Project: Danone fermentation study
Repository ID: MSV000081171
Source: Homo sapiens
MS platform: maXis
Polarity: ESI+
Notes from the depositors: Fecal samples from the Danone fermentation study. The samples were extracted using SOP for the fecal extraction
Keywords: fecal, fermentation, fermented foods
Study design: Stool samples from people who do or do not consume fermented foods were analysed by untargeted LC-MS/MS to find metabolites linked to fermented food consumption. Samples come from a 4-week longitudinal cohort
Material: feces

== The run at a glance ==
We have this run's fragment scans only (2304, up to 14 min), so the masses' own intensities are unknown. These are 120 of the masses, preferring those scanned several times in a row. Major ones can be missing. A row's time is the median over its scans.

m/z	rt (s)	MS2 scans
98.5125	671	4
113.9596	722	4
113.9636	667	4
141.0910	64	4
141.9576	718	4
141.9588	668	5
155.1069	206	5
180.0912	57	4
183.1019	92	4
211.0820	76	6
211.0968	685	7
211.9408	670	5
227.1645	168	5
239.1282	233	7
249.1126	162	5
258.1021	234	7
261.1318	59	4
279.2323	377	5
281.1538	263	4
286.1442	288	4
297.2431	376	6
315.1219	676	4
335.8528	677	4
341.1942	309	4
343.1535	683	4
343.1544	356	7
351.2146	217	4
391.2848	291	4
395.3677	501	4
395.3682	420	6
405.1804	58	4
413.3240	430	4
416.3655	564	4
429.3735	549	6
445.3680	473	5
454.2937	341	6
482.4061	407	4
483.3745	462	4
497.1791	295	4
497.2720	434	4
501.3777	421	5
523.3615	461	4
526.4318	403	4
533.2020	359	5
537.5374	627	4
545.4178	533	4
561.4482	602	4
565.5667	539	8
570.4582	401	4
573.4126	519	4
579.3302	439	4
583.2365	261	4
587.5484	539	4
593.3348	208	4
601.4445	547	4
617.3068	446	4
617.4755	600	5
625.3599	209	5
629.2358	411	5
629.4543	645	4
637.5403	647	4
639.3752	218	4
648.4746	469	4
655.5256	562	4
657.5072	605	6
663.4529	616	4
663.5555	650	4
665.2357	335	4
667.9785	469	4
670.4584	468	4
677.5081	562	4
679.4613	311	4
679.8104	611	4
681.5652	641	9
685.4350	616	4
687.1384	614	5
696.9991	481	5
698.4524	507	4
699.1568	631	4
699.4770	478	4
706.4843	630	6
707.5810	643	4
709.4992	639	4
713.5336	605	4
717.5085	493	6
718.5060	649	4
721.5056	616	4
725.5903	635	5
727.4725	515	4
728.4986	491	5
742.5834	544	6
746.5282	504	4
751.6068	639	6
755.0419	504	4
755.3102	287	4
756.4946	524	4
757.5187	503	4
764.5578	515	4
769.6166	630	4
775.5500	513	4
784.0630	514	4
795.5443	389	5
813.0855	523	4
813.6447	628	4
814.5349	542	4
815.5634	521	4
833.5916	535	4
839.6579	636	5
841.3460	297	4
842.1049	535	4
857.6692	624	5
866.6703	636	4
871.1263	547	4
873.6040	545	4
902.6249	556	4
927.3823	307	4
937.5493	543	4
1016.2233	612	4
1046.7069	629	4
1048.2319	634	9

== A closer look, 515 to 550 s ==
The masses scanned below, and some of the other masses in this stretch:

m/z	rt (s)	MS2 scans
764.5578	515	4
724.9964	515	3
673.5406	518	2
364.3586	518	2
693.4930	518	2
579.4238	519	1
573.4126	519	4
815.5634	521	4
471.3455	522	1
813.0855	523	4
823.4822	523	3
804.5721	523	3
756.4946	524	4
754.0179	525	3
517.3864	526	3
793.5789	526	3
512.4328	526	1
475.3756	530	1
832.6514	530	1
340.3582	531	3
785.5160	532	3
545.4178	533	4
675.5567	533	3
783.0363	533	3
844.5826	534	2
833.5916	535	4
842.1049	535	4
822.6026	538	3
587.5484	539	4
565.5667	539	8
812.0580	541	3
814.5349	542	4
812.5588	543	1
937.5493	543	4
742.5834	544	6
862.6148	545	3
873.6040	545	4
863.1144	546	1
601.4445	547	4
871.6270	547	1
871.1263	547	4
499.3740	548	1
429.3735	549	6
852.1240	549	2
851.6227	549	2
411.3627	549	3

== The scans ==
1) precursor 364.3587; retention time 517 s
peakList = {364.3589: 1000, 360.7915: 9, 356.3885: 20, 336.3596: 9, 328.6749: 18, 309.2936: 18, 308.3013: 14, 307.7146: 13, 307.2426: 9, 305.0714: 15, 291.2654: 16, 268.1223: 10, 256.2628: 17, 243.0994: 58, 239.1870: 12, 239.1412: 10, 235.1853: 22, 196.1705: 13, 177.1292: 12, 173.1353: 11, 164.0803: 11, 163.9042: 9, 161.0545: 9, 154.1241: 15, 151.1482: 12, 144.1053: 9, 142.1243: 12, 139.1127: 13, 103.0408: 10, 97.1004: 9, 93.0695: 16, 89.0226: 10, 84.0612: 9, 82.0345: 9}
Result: Ion formula probably C24H46NO+. A better scan would help confirm this.

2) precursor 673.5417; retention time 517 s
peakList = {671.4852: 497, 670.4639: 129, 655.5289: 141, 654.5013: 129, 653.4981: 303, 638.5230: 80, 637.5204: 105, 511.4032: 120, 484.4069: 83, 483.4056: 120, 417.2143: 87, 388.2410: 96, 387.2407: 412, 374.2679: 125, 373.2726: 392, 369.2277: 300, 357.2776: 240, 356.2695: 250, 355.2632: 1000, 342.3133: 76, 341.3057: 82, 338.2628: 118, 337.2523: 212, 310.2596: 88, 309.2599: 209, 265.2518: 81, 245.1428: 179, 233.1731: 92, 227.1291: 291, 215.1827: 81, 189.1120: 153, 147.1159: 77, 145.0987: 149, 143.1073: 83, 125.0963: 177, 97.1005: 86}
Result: C42H73O6+; most likely C42H72O6 as [M+H]+. No structure assigned. Estimated probability 0.91. Likely class: Steroids and steroid derivatives. A better scan would help confirm this.
Peak assignments:
  655.5289 C42H71O5+ (loss of H2O)
  637.5204 C42H69O4+ (loss of 2 H2O)
  511.4032 C30H55O6+
  483.4056 C29H55O5+
  373.2726 C24H37O3+
  369.2277 C20H33O6+
  357.2776 C24H37O2+
  355.2632 C24H35O2+
  341.3057 C21H41O3+
  338.2628 C24H34O+•
  337.2523 C24H33O+
  309.2599 C23H33+
  265.2518 C18H33O+
  227.1291 C12H19O4+
  189.1120 C9H17O4+
  143.1073 C8H15O2+
  125.0963 C8H13O+
  97.1005 C7H13+

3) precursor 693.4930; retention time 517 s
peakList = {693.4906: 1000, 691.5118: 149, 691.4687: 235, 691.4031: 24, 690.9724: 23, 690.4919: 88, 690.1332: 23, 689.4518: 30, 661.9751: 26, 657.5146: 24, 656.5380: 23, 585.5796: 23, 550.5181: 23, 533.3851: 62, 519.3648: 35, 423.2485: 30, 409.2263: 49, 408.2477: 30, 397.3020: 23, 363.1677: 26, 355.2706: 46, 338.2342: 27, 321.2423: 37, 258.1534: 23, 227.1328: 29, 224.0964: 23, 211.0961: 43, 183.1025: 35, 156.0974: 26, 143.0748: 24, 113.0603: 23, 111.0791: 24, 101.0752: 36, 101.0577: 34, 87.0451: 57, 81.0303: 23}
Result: Low-mass fragments fit 113.0603 C6H9O2+, 87.0451 C4H7O2+. No confident formula. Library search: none.

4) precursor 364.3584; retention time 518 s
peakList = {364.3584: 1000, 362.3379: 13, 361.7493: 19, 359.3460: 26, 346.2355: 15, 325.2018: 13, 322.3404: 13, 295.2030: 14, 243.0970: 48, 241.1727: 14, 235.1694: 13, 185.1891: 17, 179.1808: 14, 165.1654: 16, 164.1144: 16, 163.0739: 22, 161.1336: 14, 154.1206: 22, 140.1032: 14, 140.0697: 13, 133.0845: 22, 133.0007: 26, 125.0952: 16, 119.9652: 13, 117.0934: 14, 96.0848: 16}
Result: Ion formula probably C24H46NO+. A better scan would help confirm this.

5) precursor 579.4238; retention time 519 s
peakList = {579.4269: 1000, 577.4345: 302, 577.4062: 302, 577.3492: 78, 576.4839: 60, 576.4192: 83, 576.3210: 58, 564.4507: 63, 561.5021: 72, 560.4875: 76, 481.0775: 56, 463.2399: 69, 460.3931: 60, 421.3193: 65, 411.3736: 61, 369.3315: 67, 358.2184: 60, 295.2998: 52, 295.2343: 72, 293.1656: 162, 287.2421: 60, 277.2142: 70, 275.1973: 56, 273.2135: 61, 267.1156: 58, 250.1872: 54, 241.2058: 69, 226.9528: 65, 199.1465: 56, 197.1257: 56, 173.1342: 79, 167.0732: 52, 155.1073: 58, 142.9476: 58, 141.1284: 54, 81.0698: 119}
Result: Low-mass fragments fit 155.1073 C9H15O2+, 141.1284 C9H17O+, 81.0698 C6H9+. No confident formula. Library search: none.

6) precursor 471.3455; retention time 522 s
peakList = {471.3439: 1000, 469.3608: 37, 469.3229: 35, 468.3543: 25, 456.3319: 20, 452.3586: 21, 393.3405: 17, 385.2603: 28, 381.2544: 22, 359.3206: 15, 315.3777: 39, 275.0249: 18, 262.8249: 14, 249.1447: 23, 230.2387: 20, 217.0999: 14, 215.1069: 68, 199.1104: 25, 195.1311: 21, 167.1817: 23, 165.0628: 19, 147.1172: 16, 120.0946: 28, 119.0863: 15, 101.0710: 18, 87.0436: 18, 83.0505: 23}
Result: Low-mass fragments fit 147.1172 C11H15+, 119.0863 C9H11+, 101.0710 C4H9N2O+, 87.0436 C4H7O2+. No confident formula. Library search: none.

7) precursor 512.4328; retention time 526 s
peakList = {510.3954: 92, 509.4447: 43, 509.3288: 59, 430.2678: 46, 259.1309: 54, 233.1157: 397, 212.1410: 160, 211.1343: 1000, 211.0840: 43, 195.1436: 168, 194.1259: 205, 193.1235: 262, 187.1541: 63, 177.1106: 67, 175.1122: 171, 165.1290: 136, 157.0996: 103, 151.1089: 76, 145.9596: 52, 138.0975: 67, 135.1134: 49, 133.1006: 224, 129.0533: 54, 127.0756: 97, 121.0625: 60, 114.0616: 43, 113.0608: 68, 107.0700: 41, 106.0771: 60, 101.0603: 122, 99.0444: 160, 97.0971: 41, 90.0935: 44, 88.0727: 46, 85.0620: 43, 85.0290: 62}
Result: Ion formula probably C30H58NO5+. Another ion of the same compound would help confirm this. Estimated probability 0.58.
Peak assignments:
  211.1343 C12H19O3+
  193.1235 C12H17O2+
  175.1122 C12H15O+
  133.1006 C10H13+
  127.0756 C7H11O2+
  113.0608 C6H9O2+
  107.0700 C4H11O3+
  101.0603 C5H9O2+
  99.0444 C5H7O2+
  85.0290 C4H5O2+

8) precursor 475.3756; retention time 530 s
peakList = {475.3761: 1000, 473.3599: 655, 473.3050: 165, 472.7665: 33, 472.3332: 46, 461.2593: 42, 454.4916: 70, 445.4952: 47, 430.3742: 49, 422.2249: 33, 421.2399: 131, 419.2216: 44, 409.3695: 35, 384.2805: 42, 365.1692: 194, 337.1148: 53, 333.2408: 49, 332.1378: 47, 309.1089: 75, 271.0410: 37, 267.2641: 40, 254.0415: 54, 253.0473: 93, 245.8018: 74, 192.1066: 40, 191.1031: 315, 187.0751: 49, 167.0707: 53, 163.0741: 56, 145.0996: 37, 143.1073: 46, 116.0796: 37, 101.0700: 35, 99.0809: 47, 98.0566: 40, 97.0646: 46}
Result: Low-mass fragments fit 143.1073 C8H15O2+, 99.0809 C6H11O+. Candidate ion formulas, none certain: C25H51N2O6+, score 0.08. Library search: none.

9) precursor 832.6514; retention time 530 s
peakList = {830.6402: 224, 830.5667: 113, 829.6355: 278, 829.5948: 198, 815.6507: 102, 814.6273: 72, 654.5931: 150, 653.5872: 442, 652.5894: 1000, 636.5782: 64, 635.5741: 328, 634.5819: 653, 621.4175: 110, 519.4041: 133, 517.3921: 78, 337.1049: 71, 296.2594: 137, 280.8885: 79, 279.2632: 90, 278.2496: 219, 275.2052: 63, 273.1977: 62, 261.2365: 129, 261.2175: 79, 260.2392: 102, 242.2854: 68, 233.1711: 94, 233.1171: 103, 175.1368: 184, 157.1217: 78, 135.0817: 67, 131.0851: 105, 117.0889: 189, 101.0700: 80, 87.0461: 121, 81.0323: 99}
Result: Ion formula probably C46H90NO11+. Estimated probability 0.59.
Peak assignments:
  653.5872 C44H77O3+
  652.5894 C40H78NO5+
  635.5741 C44H75O2+
  634.5819 C40H76NO4+
  296.2594 C18H34NO2+
  278.2496 C18H32NO+
  260.2392 C18H30N+
  242.2854 C16H36N+
  233.1171 C14H17O3+
  175.1368 C12H17N+•
  157.1217 C9H17O2+
  135.0817 C9H11O+
  131.0851 C10H11+

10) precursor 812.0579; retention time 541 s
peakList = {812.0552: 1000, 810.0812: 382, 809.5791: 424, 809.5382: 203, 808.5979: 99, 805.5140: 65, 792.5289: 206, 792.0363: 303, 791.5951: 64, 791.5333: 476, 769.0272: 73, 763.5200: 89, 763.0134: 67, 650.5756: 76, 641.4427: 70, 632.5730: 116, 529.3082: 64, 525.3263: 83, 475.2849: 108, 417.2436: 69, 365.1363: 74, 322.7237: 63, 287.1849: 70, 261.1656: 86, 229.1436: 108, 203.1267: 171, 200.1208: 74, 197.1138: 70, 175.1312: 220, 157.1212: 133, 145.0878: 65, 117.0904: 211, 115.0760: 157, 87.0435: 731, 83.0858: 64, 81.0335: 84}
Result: Low-mass fragments fit 115.0760 C6H11O2+, 87.0435 C4H7O2+, 83.0858 C6H11+. No confident formula. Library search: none.

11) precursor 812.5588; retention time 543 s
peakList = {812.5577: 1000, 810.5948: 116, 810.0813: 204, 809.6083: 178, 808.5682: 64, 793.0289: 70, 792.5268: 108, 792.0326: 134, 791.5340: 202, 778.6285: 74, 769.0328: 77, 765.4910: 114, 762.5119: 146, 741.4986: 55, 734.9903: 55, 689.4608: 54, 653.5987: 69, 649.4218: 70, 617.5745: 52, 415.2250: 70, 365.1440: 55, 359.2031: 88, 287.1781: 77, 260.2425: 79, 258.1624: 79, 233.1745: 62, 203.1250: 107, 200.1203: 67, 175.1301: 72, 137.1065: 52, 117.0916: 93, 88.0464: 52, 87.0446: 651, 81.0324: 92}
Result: Low-mass fragments fit 117.0916 C6H13O2+, 87.0446 C4H7O2+. No confident formula. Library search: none.

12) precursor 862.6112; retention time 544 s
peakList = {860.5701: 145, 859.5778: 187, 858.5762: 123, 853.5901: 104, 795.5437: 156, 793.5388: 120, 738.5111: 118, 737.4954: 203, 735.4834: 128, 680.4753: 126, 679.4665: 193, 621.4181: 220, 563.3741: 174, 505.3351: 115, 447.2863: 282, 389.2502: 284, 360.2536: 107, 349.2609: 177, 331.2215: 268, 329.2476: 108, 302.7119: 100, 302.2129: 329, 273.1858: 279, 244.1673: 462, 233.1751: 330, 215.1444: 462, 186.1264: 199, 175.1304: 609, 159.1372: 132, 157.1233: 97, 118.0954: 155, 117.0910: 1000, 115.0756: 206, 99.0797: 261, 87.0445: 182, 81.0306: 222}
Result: Low-mass fragments fit 157.1233 C9H17O2+, 87.0445 C4H7O2+. No confident formula. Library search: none.

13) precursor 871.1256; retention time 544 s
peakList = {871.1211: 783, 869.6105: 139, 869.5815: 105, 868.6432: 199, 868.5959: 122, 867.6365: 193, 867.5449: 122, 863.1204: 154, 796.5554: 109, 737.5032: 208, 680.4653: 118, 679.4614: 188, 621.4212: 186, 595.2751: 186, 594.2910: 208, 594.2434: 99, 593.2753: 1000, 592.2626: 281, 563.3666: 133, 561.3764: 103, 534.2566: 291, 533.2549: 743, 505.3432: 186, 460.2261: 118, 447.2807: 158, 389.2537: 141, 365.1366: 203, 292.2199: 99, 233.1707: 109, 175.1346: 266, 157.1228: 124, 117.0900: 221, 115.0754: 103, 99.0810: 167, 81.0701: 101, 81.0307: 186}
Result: Low-mass fragments fit 157.1228 C9H17O2+, 99.0810 C6H11O+, 81.0701 C6H9+. No confident formula. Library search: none.

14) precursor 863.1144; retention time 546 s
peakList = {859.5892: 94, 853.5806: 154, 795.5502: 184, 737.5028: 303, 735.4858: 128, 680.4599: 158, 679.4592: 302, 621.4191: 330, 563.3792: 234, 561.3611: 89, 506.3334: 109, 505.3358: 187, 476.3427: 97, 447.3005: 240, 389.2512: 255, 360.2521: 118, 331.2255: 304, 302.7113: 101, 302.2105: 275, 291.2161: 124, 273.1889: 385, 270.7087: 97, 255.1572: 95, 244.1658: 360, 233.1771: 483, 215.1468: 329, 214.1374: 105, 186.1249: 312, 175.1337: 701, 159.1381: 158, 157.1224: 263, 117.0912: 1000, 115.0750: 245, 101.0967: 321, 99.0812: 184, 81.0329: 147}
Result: Low-mass fragments fit 101.0967 C6H13O+, 99.0812 C6H11O+. No confident formula. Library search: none.

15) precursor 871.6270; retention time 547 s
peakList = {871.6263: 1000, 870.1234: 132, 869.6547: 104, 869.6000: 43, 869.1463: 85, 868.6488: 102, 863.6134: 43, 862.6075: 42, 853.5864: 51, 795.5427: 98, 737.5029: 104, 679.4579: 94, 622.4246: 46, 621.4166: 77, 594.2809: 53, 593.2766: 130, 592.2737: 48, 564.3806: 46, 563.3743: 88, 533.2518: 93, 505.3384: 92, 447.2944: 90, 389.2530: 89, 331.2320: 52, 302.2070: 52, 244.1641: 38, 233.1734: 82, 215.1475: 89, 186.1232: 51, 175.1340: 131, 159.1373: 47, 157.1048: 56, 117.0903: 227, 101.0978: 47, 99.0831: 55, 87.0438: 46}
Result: Low-mass fragments fit 87.0438 C4H7O2+. No confident formula. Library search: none.

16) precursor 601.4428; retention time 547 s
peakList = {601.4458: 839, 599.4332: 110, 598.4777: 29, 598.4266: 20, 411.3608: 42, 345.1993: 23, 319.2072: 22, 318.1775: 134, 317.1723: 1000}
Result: Ion formula probably C37H61O6+. A better scan would help confirm this.

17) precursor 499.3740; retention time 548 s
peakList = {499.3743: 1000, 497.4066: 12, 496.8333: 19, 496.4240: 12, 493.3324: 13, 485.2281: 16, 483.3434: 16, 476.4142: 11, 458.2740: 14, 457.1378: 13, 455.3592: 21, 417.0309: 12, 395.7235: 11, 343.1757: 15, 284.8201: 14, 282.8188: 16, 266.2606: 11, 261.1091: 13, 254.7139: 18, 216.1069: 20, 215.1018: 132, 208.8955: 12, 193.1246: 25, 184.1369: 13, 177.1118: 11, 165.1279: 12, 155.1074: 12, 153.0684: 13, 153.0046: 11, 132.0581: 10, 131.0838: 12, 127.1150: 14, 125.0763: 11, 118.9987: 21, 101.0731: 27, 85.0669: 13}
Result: Ion formula probably C30H52NaO4+. A better scan would help confirm this.

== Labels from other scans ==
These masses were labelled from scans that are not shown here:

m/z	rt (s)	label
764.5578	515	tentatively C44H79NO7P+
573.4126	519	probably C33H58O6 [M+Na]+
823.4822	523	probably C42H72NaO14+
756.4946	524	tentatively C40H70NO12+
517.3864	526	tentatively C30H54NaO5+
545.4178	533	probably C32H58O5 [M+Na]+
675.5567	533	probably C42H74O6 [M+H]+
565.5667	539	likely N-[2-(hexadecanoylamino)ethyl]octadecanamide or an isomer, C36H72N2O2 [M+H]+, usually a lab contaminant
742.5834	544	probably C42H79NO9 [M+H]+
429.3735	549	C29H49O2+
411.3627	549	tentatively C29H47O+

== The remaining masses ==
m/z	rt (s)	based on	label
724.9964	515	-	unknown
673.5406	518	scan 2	probably C42H72O6 [M+H]+
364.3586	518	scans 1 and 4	tentatively C24H46NO+
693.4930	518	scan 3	unknown
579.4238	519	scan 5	unknown
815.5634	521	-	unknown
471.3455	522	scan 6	unknown
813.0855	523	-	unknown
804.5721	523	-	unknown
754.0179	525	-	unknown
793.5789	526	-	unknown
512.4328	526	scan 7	tentatively C30H58NO5+
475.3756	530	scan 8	unknown
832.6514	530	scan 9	tentatively C46H90NO11+
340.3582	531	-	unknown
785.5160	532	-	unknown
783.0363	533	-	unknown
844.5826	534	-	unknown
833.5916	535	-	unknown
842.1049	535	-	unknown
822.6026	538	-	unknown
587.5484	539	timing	probably [M+Na]+ of the molecule that gives 565.5667 (likely N-[2-(hexadecanoylamino)ethyl]octadecanamide or an isomer), usually a lab contaminant
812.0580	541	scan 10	unknown
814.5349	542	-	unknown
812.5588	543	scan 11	unknown
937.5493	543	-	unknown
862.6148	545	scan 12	unknown
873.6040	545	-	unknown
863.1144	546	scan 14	unknown
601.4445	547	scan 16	tentatively C37H61O6+
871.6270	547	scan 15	unknown
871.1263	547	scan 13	unknown
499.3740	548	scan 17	tentatively C30H52NaO4+
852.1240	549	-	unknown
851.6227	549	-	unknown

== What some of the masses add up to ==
- At 539 s, 2 masses probably come from one molecule, likely N-[2-(hexadecanoylamino)ethyl]octadecanamide or an isomer (C36H72N2O2), usually a lab contaminant: 565.5667 [M+H]+ and 587.5484 [M+Na]+.